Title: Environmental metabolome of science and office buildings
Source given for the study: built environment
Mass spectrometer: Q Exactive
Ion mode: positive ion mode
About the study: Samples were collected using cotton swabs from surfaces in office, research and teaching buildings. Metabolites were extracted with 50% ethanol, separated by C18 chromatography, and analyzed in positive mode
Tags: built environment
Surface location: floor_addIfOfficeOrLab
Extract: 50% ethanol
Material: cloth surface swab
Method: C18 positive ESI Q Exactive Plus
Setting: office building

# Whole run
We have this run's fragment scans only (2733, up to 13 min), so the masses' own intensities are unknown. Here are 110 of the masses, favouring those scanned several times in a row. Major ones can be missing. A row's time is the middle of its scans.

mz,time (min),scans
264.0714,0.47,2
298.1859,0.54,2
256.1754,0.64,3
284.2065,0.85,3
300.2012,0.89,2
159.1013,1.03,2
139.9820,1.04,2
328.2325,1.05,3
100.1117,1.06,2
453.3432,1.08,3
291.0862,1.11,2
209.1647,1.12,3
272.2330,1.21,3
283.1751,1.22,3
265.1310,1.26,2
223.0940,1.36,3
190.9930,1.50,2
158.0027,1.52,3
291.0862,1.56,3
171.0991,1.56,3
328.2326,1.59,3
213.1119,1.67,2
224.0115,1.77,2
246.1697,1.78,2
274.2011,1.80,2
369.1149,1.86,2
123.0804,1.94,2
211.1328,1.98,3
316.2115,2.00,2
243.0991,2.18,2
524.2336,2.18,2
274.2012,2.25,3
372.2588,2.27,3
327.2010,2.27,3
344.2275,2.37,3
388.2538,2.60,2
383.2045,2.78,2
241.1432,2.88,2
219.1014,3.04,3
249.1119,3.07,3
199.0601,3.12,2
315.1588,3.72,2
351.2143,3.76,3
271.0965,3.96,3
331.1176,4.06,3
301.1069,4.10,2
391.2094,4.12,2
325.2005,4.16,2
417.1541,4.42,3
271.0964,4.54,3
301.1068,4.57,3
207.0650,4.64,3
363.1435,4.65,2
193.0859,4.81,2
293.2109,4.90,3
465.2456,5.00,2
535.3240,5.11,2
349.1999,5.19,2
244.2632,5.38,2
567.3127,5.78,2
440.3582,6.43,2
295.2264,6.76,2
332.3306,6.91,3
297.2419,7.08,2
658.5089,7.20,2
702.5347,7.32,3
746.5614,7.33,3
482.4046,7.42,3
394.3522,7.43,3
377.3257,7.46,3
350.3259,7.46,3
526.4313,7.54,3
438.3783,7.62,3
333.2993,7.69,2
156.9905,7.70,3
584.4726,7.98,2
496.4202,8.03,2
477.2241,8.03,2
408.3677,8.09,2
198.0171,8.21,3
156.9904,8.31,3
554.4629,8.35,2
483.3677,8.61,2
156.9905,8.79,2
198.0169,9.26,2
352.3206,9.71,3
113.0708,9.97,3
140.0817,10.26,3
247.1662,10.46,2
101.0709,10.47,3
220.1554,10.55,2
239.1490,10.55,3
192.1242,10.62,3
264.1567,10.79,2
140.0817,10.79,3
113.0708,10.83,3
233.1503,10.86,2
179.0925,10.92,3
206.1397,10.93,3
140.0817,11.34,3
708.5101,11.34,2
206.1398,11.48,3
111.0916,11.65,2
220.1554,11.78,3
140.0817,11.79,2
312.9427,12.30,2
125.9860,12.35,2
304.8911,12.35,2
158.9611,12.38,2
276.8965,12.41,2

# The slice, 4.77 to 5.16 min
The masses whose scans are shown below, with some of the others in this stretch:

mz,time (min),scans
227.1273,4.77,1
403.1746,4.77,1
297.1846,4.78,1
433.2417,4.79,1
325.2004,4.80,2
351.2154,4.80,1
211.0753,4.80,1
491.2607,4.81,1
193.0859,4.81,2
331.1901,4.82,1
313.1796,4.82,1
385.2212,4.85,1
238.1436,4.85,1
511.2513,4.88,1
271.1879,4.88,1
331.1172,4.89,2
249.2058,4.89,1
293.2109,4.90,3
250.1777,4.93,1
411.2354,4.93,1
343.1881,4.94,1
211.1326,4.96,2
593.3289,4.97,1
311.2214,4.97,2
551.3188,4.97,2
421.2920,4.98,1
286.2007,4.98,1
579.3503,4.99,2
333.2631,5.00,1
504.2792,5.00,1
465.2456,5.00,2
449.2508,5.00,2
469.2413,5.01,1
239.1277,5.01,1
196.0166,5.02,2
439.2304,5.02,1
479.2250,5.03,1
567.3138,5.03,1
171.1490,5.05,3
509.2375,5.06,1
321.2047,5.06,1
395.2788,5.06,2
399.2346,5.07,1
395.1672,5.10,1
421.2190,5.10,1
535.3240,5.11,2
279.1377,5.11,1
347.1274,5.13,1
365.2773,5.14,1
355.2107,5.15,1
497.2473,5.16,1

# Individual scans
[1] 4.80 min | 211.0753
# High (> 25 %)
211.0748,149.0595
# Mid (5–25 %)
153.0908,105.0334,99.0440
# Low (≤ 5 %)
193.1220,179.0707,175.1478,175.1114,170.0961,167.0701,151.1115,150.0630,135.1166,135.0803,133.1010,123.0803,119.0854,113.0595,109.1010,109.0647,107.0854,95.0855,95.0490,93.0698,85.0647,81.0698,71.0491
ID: C14H11O2+; most likely C14H10O2 as [M+H]+. No structure assigned.

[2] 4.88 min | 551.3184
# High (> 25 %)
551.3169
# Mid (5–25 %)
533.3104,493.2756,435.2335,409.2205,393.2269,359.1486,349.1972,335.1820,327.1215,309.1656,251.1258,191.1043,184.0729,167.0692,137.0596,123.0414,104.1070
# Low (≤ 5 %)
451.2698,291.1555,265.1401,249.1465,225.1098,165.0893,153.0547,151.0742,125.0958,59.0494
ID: By mass alone: 153.0547 C8H9O3+, 125.0958 C8H13O+, 104.1070 C5H14NO+, 59.0494 C3H7O+. No confident formula. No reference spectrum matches.

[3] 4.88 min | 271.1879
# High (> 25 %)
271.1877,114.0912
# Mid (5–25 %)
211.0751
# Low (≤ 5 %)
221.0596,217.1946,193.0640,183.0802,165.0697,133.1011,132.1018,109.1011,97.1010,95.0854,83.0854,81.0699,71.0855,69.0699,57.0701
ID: The ion is C13H28NaO4+. Another ion of the same compound would help confirm this.

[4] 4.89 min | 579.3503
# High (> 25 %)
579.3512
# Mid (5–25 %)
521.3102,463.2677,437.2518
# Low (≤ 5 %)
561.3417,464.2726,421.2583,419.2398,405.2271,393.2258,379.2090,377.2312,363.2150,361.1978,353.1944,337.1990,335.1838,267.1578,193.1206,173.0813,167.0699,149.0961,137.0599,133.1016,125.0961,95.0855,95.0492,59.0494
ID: Ranked ion formulas (unconfirmed): C30H52NaO9+ 0.79. Top candidate: [M+Na]+ of C30H52O9. If C30H52NaO9+: assigned ions: 463.2677 C24H40NaO7+, 421.2583 C24H37O6+, 419.2398 C22H36NaO6+, 379.2090 C19H32NaO6+, 377.2312 C22H33O5+, 361.1978 C19H30NaO5+, 337.1990 C17H30NaO5+, 193.1206 C10H18NaO2+, 173.0813 C8H13O4+, 167.0699 C9H11O3+, 149.0961 C10H13O+, 137.0599 C8H9O2+, 133.1016 C10H13+, 125.0961 C8H13O+, 95.0855 C7H11+, 95.0492 C6H7O+, 59.0494 C3H7O+. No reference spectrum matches.

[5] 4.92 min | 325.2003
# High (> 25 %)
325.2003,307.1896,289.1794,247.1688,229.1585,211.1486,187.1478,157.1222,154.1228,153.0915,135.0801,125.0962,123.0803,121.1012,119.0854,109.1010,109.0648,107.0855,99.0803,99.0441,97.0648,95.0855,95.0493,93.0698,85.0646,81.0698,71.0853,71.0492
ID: C18H29O5+; most likely C18H28O5 as [M+H]+. No structure assigned. Estimated probability 0.84.
Assigned peaks: 71.0492: C4H7O+; 71.0853: C5H11+; 81.0698: C6H9+; 85.0646: C5H9O+; 93.0698: C7H9+; 95.0493: C6H7O+; 95.0855: C7H11+; 97.0648: C6H9O+; 99.0441: C5H7O2+; 99.0803: C6H11O+; 107.0855: C8H11+; 109.0648: C7H9O+; 109.1010: C8H13+; 119.0854: C9H11+; 121.1012: C9H13+; 123.0803: C8H11O+; 125.0962: C8H13O+; 135.0801: C9H11O+; 153.0915: C9H13O2+; 157.1222: C9H17O2+; 187.1478: C14H19+; 211.1486: C16H19+; 229.1585: C16H21O+; 247.1688: C16H23O2+ (loss of C2H6O3); 289.1794: C18H25O3+ (loss of 2 H2O); 307.1896: C18H27O4+ (loss of H2O); 325.2003: precursor
Candidates for C18H28O5 [M+H]+, with the chance of each: Hymeglusin, CC(=CC(=O)O)C=C(C)CC(C)CCCCC1OC(=O)C1CO 0.28; CC1CCC2C3(C)C(C)COC3OC3OC4(C)CCC1C32OO4 0.05; CC(=O)OC1OC2CC3(C)CCC4C(C)CCC(C1C)C24OO3 0.03; other 0.64

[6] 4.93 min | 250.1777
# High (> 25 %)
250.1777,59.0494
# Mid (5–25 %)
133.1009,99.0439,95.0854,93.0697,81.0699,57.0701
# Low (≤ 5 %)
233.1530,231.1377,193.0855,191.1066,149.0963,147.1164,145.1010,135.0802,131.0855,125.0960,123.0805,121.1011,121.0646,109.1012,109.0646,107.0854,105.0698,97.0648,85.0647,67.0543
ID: [M+Na]+ of C13H25NO2; a weak lead is 13-aminotridec-8-enoic acid, NCCCCC=CCCCCCCC(=O)O or something close to it. Estimated probability 0.61. Likely class: Fatty Acyls. Another ion of the same compound would help confirm this.
Assigned peaks: 57.0701: C4H9+; 59.0494: C3H7O+; 67.0543: C5H7+; 81.0699: C6H9+; 85.0647: C5H9O+; 93.0697: C7H9+; 95.0854: C7H11+; 97.0648: C6H9O+; 99.0439: C5H7O2+; 105.0698: C8H9+; 107.0854: C8H11+; 109.0646: C7H9O+; 109.1012: C8H13+; 121.0646: C8H9O+; 121.1011: C9H13+; 123.0805: C8H11O+; 125.0960: C8H13O+; 131.0855: C10H11+; 133.1009: C10H13+; 135.0802: C9H11O+; 145.1010: C11H13+; 147.1164: C11H15+; 149.0963: C10H13O+; 250.1777: precursor

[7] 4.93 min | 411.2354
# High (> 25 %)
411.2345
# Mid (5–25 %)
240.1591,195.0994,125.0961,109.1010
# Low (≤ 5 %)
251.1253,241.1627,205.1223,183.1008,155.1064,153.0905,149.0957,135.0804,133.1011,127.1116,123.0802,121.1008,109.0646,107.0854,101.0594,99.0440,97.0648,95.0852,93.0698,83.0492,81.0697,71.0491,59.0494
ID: By mass alone: 155.1064 C9H15O2+, 149.0957 C10H13O+, 135.0804 C9H11O+, 133.1011 C10H13+, 127.1116 C8H15O+, 125.0961 C8H13O+, 123.0802 C8H11O+, 121.1008 C9H13+, 109.1010 C8H13+, 109.0646 C7H9O+, 107.0854 C8H11+, 101.0594 C5H9O2+, 99.0440 C5H7O2+, 97.0648 C6H9O+, 95.0852 C7H11+, 93.0698 C7H9+, 83.0492 C5H7O+, 81.0697 C6H9+, 71.0491 C4H7O+, 59.0494 C3H7O+. No confident formula. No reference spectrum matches.

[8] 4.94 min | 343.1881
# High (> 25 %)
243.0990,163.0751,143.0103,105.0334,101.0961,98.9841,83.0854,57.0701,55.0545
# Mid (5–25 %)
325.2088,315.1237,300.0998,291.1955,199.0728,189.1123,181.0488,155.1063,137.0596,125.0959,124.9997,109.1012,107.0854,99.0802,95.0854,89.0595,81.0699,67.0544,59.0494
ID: [M+H]+ of C14H31O7P; a weak lead is bis(2-butoxyethyl) 2-hydroxyethyl phosphate, CCCCOCCOP(=O)(OCCO)OCCOCCCC or something close to it. Estimated probability 0.52. Likely class: Organic phosphoric acids and derivatives.
Assigned peaks: 55.0545: C4H7+; 57.0701: C4H9+; 59.0494: C3H7O+; 67.0544: C5H7+; 81.0699: C6H9+; 83.0854: C6H11+; 89.0595: C4H9O2+; 95.0854: C7H11+; 98.9841: H4O4P+; 99.0802: C6H11O+; 101.0961: C6H13O+; 105.0334: C7H5O+; 107.0854: C8H11+; 109.1012: C8H13+; 124.9997: C2H6O4P+; 125.0959: C8H13O+; 137.0596: C8H9O2+; 143.0103: C2H8O5P+; 155.1063: C9H15O2+; 163.0751: C10H11O2+; 189.1123: C9H17O4+; 199.0728: C6H16O5P+; 243.0990: C8H20O6P+
Candidates for C14H31O7P [M+H]+, with the chance of each: bis(2-butoxyethyl) 2-hydroxyethyl phosphate, CCCCOCCOP(=O)(OCCO)OCCOCCCC 0.23; CCCCOCCOCCOP(=O)(O)OCCOCCCC (in silico) 0.05; other 0.72

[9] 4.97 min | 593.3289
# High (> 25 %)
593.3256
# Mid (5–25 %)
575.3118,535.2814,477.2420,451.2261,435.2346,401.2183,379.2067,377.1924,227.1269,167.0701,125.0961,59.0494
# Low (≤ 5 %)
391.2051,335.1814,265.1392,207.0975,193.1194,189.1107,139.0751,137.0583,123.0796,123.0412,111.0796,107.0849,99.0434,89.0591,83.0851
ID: Best ion formula, uncertain: C30H50NaO10+. Estimated probability 0.60.
Assigned peaks: 59.0494: C3H7O+; 83.0851: C6H11+; 89.0591: C4H9O2+; 99.0434: C5H7O2+; 107.0849: C8H11+; 111.0796: C7H11O+; 123.0412: C5H8NaO2+; 123.0796: C8H11O+; 125.0961: C8H13O+; 139.0751: C8H11O2+; 167.0701: C9H11O3+; 193.1194: C10H18NaO2+; 227.1269: C12H19O4+; 335.1814: C17H28NaO5+; 377.1924: C19H30NaO6+; 435.2346: C22H36NaO7+; 593.3256: precursor

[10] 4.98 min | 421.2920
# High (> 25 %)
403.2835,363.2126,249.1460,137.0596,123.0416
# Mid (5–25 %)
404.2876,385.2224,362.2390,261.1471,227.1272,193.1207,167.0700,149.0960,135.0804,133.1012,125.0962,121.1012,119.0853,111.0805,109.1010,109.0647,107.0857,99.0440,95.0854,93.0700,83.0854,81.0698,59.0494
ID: By mass alone: 149.0960 C10H13O+, 135.0804 C9H11O+, 133.1012 C10H13+, 125.0962 C8H13O+, 121.1012 C9H13+, 119.0853 C9H11+, 111.0805 C7H11O+, 109.1010 C8H13+, 109.0647 C7H9O+, 107.0857 C8H11+, 99.0440 C5H7O2+, 95.0854 C7H11+, 93.0700 C7H9+, 83.0854 C6H11+, 81.0698 C6H9+, 59.0494 C3H7O+. No confident formula. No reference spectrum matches.

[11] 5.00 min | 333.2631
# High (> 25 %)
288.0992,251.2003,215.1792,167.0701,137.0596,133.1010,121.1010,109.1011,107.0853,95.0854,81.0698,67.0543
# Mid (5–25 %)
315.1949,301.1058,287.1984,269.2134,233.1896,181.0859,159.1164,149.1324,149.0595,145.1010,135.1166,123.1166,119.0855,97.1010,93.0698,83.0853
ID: Best ion formula, uncertain: C18H37O5+. Estimated probability 0.71.
Assigned peaks: 67.0543: C5H7+; 81.0698: C6H9+; 83.0853: C6H11+; 93.0698: C7H9+; 95.0854: C7H11+; 97.1010: C7H13+; 107.0853: C8H11+; 109.1011: C8H13+; 119.0855: C9H11+; 121.1010: C9H13+; 123.1166: C9H15+; 133.1010: C10H13+; 135.1166: C10H15+; 137.0596: C8H9O2+; 145.1010: C11H13+; 149.1324: C11H17+; 159.1164: C12H15+; 215.1792: C16H23+; 233.1896: C16H25O+; 251.2003: C16H27O2+

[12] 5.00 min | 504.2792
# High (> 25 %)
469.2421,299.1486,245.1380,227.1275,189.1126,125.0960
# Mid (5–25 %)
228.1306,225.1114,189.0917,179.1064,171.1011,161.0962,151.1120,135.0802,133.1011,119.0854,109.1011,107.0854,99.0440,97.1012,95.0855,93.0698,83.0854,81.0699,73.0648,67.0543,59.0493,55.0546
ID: C24H42NO10+; most likely C24H38O10 as [M+NH4]+. No structure assigned. A better scan would help confirm this. Estimated probability 0.85.
Assigned peaks: 55.0546: C4H7+; 59.0493: C3H7O+; 67.0543: C5H7+; 73.0648: C4H9O+; 81.0699: C6H9+; 83.0854: C6H11+; 93.0698: C7H9+; 95.0855: C7H11+; 97.1012: C7H13+; 99.0440: C5H7O2+; 107.0854: C8H11+; 109.1011: C8H13+; 119.0854: C9H11+; 125.0960: C8H13O+; 133.1011: C10H13+; 135.0802: C9H11O+; 151.1120: C10H15O+; 161.0962: C11H13O+; 171.1011: C9H15O3+; 179.1064: C11H15O2+; 189.0917: C12H13O2+; 189.1126: C9H17O4+; 225.1114: C12H17O4+; 227.1275: C12H19O4+; 245.1380: C12H21O5+; 299.1486: C15H23O6+; 469.2421: C24H37O9+ (loss of H2O + NH3)

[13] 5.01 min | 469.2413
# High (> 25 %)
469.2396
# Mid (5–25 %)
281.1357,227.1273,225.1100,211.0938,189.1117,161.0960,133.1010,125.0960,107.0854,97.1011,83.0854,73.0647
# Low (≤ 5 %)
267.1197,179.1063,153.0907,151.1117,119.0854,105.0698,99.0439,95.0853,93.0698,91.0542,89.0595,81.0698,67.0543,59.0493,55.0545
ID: Comes out with scan 12, and the two masses fit one molecule, C24H38O10, as [M+NH4]+ there and [M+H-H2O]+ here. From this scan alone: Best ion formula, uncertain: C22H38NaO9+.
Assigned peaks: 55.0545: C4H7+; 59.0493: C3H7O+; 67.0543: C5H7+; 73.0647: C4H9O+; 81.0698: C6H9+; 83.0854: C6H11+; 89.0595: C4H9O2+; 91.0542: C7H7+; 93.0698: C7H9+; 95.0853: C7H11+; 97.1011: C7H13+; 99.0439: C5H7O2+; 105.0698: C8H9+; 107.0854: C8H11+; 119.0854: C9H11+; 125.0960: C8H13O+; 133.1010: C10H13+; 151.1117: C10H15O+; 153.0907: C9H13O2+; 161.0960: C11H13O+; 179.1063: C11H15O2+; 189.1117: C9H17O4+; 211.0938: C9H16NaO4+; 225.1100: C10H18NaO4+; 227.1273: C12H19O4+; 267.1197: C12H20NaO5+; 281.1357: C13H22NaO5+; 469.2396: precursor

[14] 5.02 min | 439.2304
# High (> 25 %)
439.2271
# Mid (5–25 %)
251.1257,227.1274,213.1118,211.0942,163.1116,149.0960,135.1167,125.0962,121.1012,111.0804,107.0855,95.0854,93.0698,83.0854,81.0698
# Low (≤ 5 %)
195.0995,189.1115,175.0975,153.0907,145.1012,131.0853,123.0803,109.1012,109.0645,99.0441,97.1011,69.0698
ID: By mass alone: 163.1116 C11H15O+, 149.0960 C10H13O+, 145.1012 C11H13+, 135.1167 C10H15+, 131.0853 C10H11+, 125.0962 C8H13O+, 123.0803 C8H11O+, 121.1012 C9H13+, 111.0804 C7H11O+, 109.1012 C8H13+, 109.0645 C7H9O+, 107.0855 C8H11+, 99.0441 C5H7O2+, 97.1011 C7H13+, 95.0854 C7H11+, 93.0698 C7H9+, 83.0854 C6H11+, 81.0698 C6H9+, 69.0698 C5H9+. Ranked ion formulas (unconfirmed): C21H36NaO8+ 0.20. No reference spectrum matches.

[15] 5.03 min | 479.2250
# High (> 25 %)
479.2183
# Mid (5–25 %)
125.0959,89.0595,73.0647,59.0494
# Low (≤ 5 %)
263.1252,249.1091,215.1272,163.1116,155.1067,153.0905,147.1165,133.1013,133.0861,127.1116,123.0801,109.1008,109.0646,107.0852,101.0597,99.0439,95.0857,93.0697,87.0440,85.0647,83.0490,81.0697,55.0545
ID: By mass alone: 163.1116 C11H15O+, 155.1067 C9H15O2+, 147.1165 C11H15+, 133.1013 C10H13+, 133.0861 C6H13O3+, 127.1116 C8H15O+, 125.0959 C8H13O+, 123.0801 C8H11O+, 109.1008 C8H13+, 109.0646 C7H9O+, 107.0852 C8H11+, 101.0597 C5H9O2+, 99.0439 C5H7O2+, 95.0857 C7H11+, 93.0697 C7H9+, 89.0595 C4H9O2+, 87.0440 C4H7O2+, 85.0647 C5H9O+, 83.0490 C5H7O+, 81.0697 C6H9+, 73.0647 C4H9O+, 59.0494 C3H7O+, 55.0545 C4H7+. Ranked ion formulas (unconfirmed): C23H36NaO9+ 0.29. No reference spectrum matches.

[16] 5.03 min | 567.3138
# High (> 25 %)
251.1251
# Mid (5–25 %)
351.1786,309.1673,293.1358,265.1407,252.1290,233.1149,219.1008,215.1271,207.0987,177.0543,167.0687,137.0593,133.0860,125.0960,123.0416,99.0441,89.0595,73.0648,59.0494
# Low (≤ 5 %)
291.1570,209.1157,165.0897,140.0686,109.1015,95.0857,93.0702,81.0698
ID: By mass alone: 133.0860 C6H13O3+, 125.0960 C8H13O+, 99.0441 C5H7O2+, 89.0595 C4H9O2+, 73.0648 C4H9O+, 59.0494 C3H7O+. Ranked ion formulas (unconfirmed): C28H48NaO10+ 0.25. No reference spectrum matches.

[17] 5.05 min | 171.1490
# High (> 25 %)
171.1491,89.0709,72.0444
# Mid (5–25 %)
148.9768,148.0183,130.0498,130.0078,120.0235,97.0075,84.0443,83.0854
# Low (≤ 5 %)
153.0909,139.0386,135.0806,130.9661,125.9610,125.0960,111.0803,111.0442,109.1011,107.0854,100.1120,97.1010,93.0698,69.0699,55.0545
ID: C9H19N2O+; most likely C9H18N2O as [M+H]+. No structure assigned. Estimated probability 0.90.
Assigned peaks: 55.0545: C4H7+; 69.0699: C5H9+; 72.0444: C3H6NO+ (loss of C6H13N); 83.0854: C6H11+ (loss of C3H8N2O); 84.0443: C4H6NO+ (loss of C5H13N); 89.0709: C3H9N2O+ (loss of C6H10); 100.1120: C6H14N+ (loss of C3H5NO); 107.0854: C8H11+; 109.1011: C8H13+ (loss of CH6N2O); 111.0803: C7H11O+ (loss of C2H8N2); 125.0960: C8H13O+ (loss of CH6N2); 171.1491: precursor
Candidates for C9H18N2O [M+H]+, with the chance of each: 3-Cyclohexyl-1,1-dimethylurea, CN(C)C(=O)NC1CCCCC1 0.14; other 0.86

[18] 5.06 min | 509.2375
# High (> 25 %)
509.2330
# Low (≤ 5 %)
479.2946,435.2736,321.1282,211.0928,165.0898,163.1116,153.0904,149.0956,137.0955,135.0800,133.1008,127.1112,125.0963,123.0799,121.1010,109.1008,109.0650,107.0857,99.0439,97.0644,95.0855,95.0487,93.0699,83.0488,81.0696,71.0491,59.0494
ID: By mass alone: 163.1116 C11H15O+, 149.0956 C10H13O+, 135.0800 C9H11O+, 133.1008 C10H13+, 125.0963 C8H13O+, 123.0799 C8H11O+, 121.1010 C9H13+, 109.1008 C8H13+, 109.0650 C7H9O+, 107.0857 C8H11+, 99.0439 C5H7O2+, 97.0644 C6H9O+, 95.0855 C7H11+, 95.0487 C6H7O+, 93.0699 C7H9+, 83.0488 C5H7O+, 81.0696 C6H9+, 71.0491 C4H7O+, 59.0494 C3H7O+. No confident formula. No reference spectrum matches.

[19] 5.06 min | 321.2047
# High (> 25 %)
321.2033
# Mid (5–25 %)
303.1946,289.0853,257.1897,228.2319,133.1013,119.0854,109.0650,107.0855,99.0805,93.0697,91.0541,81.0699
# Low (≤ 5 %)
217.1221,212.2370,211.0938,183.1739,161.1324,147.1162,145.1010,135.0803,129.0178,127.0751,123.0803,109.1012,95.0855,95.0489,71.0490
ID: Mass differences fit H2O to 303.1946, CH2O2 + H2O to 257.1897. Ranked ion formulas (unconfirmed): C19H29O4+ 0.85. If C19H29O4+: peaks explained: 303.1946 C19H27O3+, 257.1897 C18H25O+, 217.1221 C14H17O2+, 183.1739 C12H23O+, 161.1324 C12H17+, 147.1162 C11H15+, 145.1010 C11H13+, 135.0803 C9H11O+, 133.1013 C10H13+, 129.0178 C5H5O4+, 127.0751 C7H11O2+, 123.0803 C8H11O+, 119.0854 C9H11+, 109.1012 C8H13+, 109.0650 C7H9O+, 107.0855 C8H11+, 99.0805 C6H11O+, 95.0855 C7H11+, 95.0489 C6H7O+, 93.0697 C7H9+, 91.0541 C7H7+, 81.0699 C6H9+, 71.0490 C4H7O+. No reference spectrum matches. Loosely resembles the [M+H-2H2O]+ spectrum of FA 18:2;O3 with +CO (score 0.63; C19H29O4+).

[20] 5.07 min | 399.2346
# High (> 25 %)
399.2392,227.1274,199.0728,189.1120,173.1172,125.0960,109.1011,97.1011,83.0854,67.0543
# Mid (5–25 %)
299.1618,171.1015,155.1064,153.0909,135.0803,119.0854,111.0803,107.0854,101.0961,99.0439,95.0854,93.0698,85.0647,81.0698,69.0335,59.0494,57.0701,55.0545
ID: By mass alone: 173.1172 C9H17O3+, 171.1015 C9H15O3+, 155.1064 C9H15O2+, 153.0909 C9H13O2+, 135.0803 C9H11O+, 125.0960 C8H13O+, 119.0854 C9H11+, 111.0803 C7H11O+, 109.1011 C8H13+, 107.0854 C8H11+, 101.0961 C6H13O+, 99.0439 C5H7O2+, 97.1011 C7H13+, 95.0854 C7H11+, 93.0698 C7H9+, 85.0647 C5H9O+, 83.0854 C6H11+, 81.0698 C6H9+, 69.0335 C4H5O+, 67.0543 C5H7+, 59.0494 C3H7O+, 57.0701 C4H9+, 55.0545 C4H7+. Ranked ion formulas (unconfirmed): C19H36NaO7+ 0.14. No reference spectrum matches.

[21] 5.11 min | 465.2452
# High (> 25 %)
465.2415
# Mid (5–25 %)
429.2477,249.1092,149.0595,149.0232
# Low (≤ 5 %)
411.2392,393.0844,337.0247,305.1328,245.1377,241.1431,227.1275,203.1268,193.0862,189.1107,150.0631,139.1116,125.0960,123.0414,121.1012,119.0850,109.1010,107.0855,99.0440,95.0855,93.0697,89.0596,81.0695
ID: By mass alone: 139.1116 C9H15O+, 125.0960 C8H13O+, 121.1012 C9H13+, 119.0850 C9H11+, 109.1010 C8H13+, 107.0855 C8H11+, 99.0440 C5H7O2+, 95.0855 C7H11+, 93.0697 C7H9+, 89.0596 C4H9O2+, 81.0695 C6H9+. No confident formula. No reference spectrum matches.

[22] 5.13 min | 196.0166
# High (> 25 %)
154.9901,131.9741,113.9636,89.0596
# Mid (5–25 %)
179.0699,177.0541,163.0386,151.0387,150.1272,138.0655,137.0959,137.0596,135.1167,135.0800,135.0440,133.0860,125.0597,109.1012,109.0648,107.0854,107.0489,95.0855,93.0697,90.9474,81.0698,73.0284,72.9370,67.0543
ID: Likely iron adduct ion: FeC6H10N3O+. Estimated probability 0.60.

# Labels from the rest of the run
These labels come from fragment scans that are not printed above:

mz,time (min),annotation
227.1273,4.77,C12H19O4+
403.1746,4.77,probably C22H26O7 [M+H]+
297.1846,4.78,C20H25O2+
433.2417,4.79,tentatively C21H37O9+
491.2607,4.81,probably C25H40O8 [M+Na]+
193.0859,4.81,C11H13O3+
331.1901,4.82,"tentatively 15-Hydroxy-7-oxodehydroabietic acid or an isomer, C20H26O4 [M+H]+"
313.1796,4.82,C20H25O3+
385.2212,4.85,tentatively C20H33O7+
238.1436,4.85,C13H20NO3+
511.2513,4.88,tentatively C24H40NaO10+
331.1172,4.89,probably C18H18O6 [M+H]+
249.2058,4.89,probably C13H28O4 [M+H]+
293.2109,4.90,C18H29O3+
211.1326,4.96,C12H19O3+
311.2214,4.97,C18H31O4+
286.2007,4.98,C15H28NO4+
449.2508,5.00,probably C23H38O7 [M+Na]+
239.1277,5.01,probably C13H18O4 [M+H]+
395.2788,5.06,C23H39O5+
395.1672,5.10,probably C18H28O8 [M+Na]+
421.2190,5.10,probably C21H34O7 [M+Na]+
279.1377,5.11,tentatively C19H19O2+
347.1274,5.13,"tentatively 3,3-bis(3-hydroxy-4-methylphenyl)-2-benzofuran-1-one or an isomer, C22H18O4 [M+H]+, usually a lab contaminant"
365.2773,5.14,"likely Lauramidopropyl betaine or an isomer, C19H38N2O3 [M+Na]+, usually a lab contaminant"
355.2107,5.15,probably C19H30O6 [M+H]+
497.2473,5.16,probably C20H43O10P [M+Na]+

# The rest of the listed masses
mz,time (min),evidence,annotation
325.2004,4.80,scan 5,probably C18H28O5 [M+H]+
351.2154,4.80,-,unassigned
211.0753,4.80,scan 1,probably C14H10O2 [M+H]+
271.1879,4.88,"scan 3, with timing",probably [M+Na]+ of the molecule that gives 249.2058 (C13H28O4)
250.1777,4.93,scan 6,"tentatively 13-aminotridec-8-enoic acid or an isomer, C13H25NO2 [M+Na]+"
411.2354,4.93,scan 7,unassigned
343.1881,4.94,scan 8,"tentatively bis(2-butoxyethyl) 2-hydroxyethyl phosphate or an isomer, C14H31O7P [M+H]+, usually a lab contaminant"
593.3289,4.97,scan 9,tentatively C30H50NaO10+
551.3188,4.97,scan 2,unassigned
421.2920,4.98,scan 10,unassigned
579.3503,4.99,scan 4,unassigned
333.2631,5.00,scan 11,tentatively C18H37O5+
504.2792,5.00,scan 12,probably C24H38O10 [M+NH4]+
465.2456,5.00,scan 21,unassigned
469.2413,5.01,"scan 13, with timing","tentatively C22H38NaO9+, though it may just be [M+H-H2O]+ of the molecule that gives 504.2792 (C24H38O10)"
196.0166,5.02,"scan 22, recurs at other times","probably an iron adduct ion (perhaps background, or a peak's tail)"
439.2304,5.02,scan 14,unassigned
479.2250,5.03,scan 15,unassigned
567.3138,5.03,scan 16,unassigned
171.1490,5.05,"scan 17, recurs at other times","probably C9H18N2O [M+H]+ (perhaps background, or a peak's tail)"
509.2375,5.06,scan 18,unassigned
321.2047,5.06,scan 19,unassigned
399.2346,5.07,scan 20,unassigned
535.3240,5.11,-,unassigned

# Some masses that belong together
- At 4.89 min, 2 masses probably come from one molecule, C13H28O4: 249.2058 [M+H]+ and 271.1879 [M+Na]+.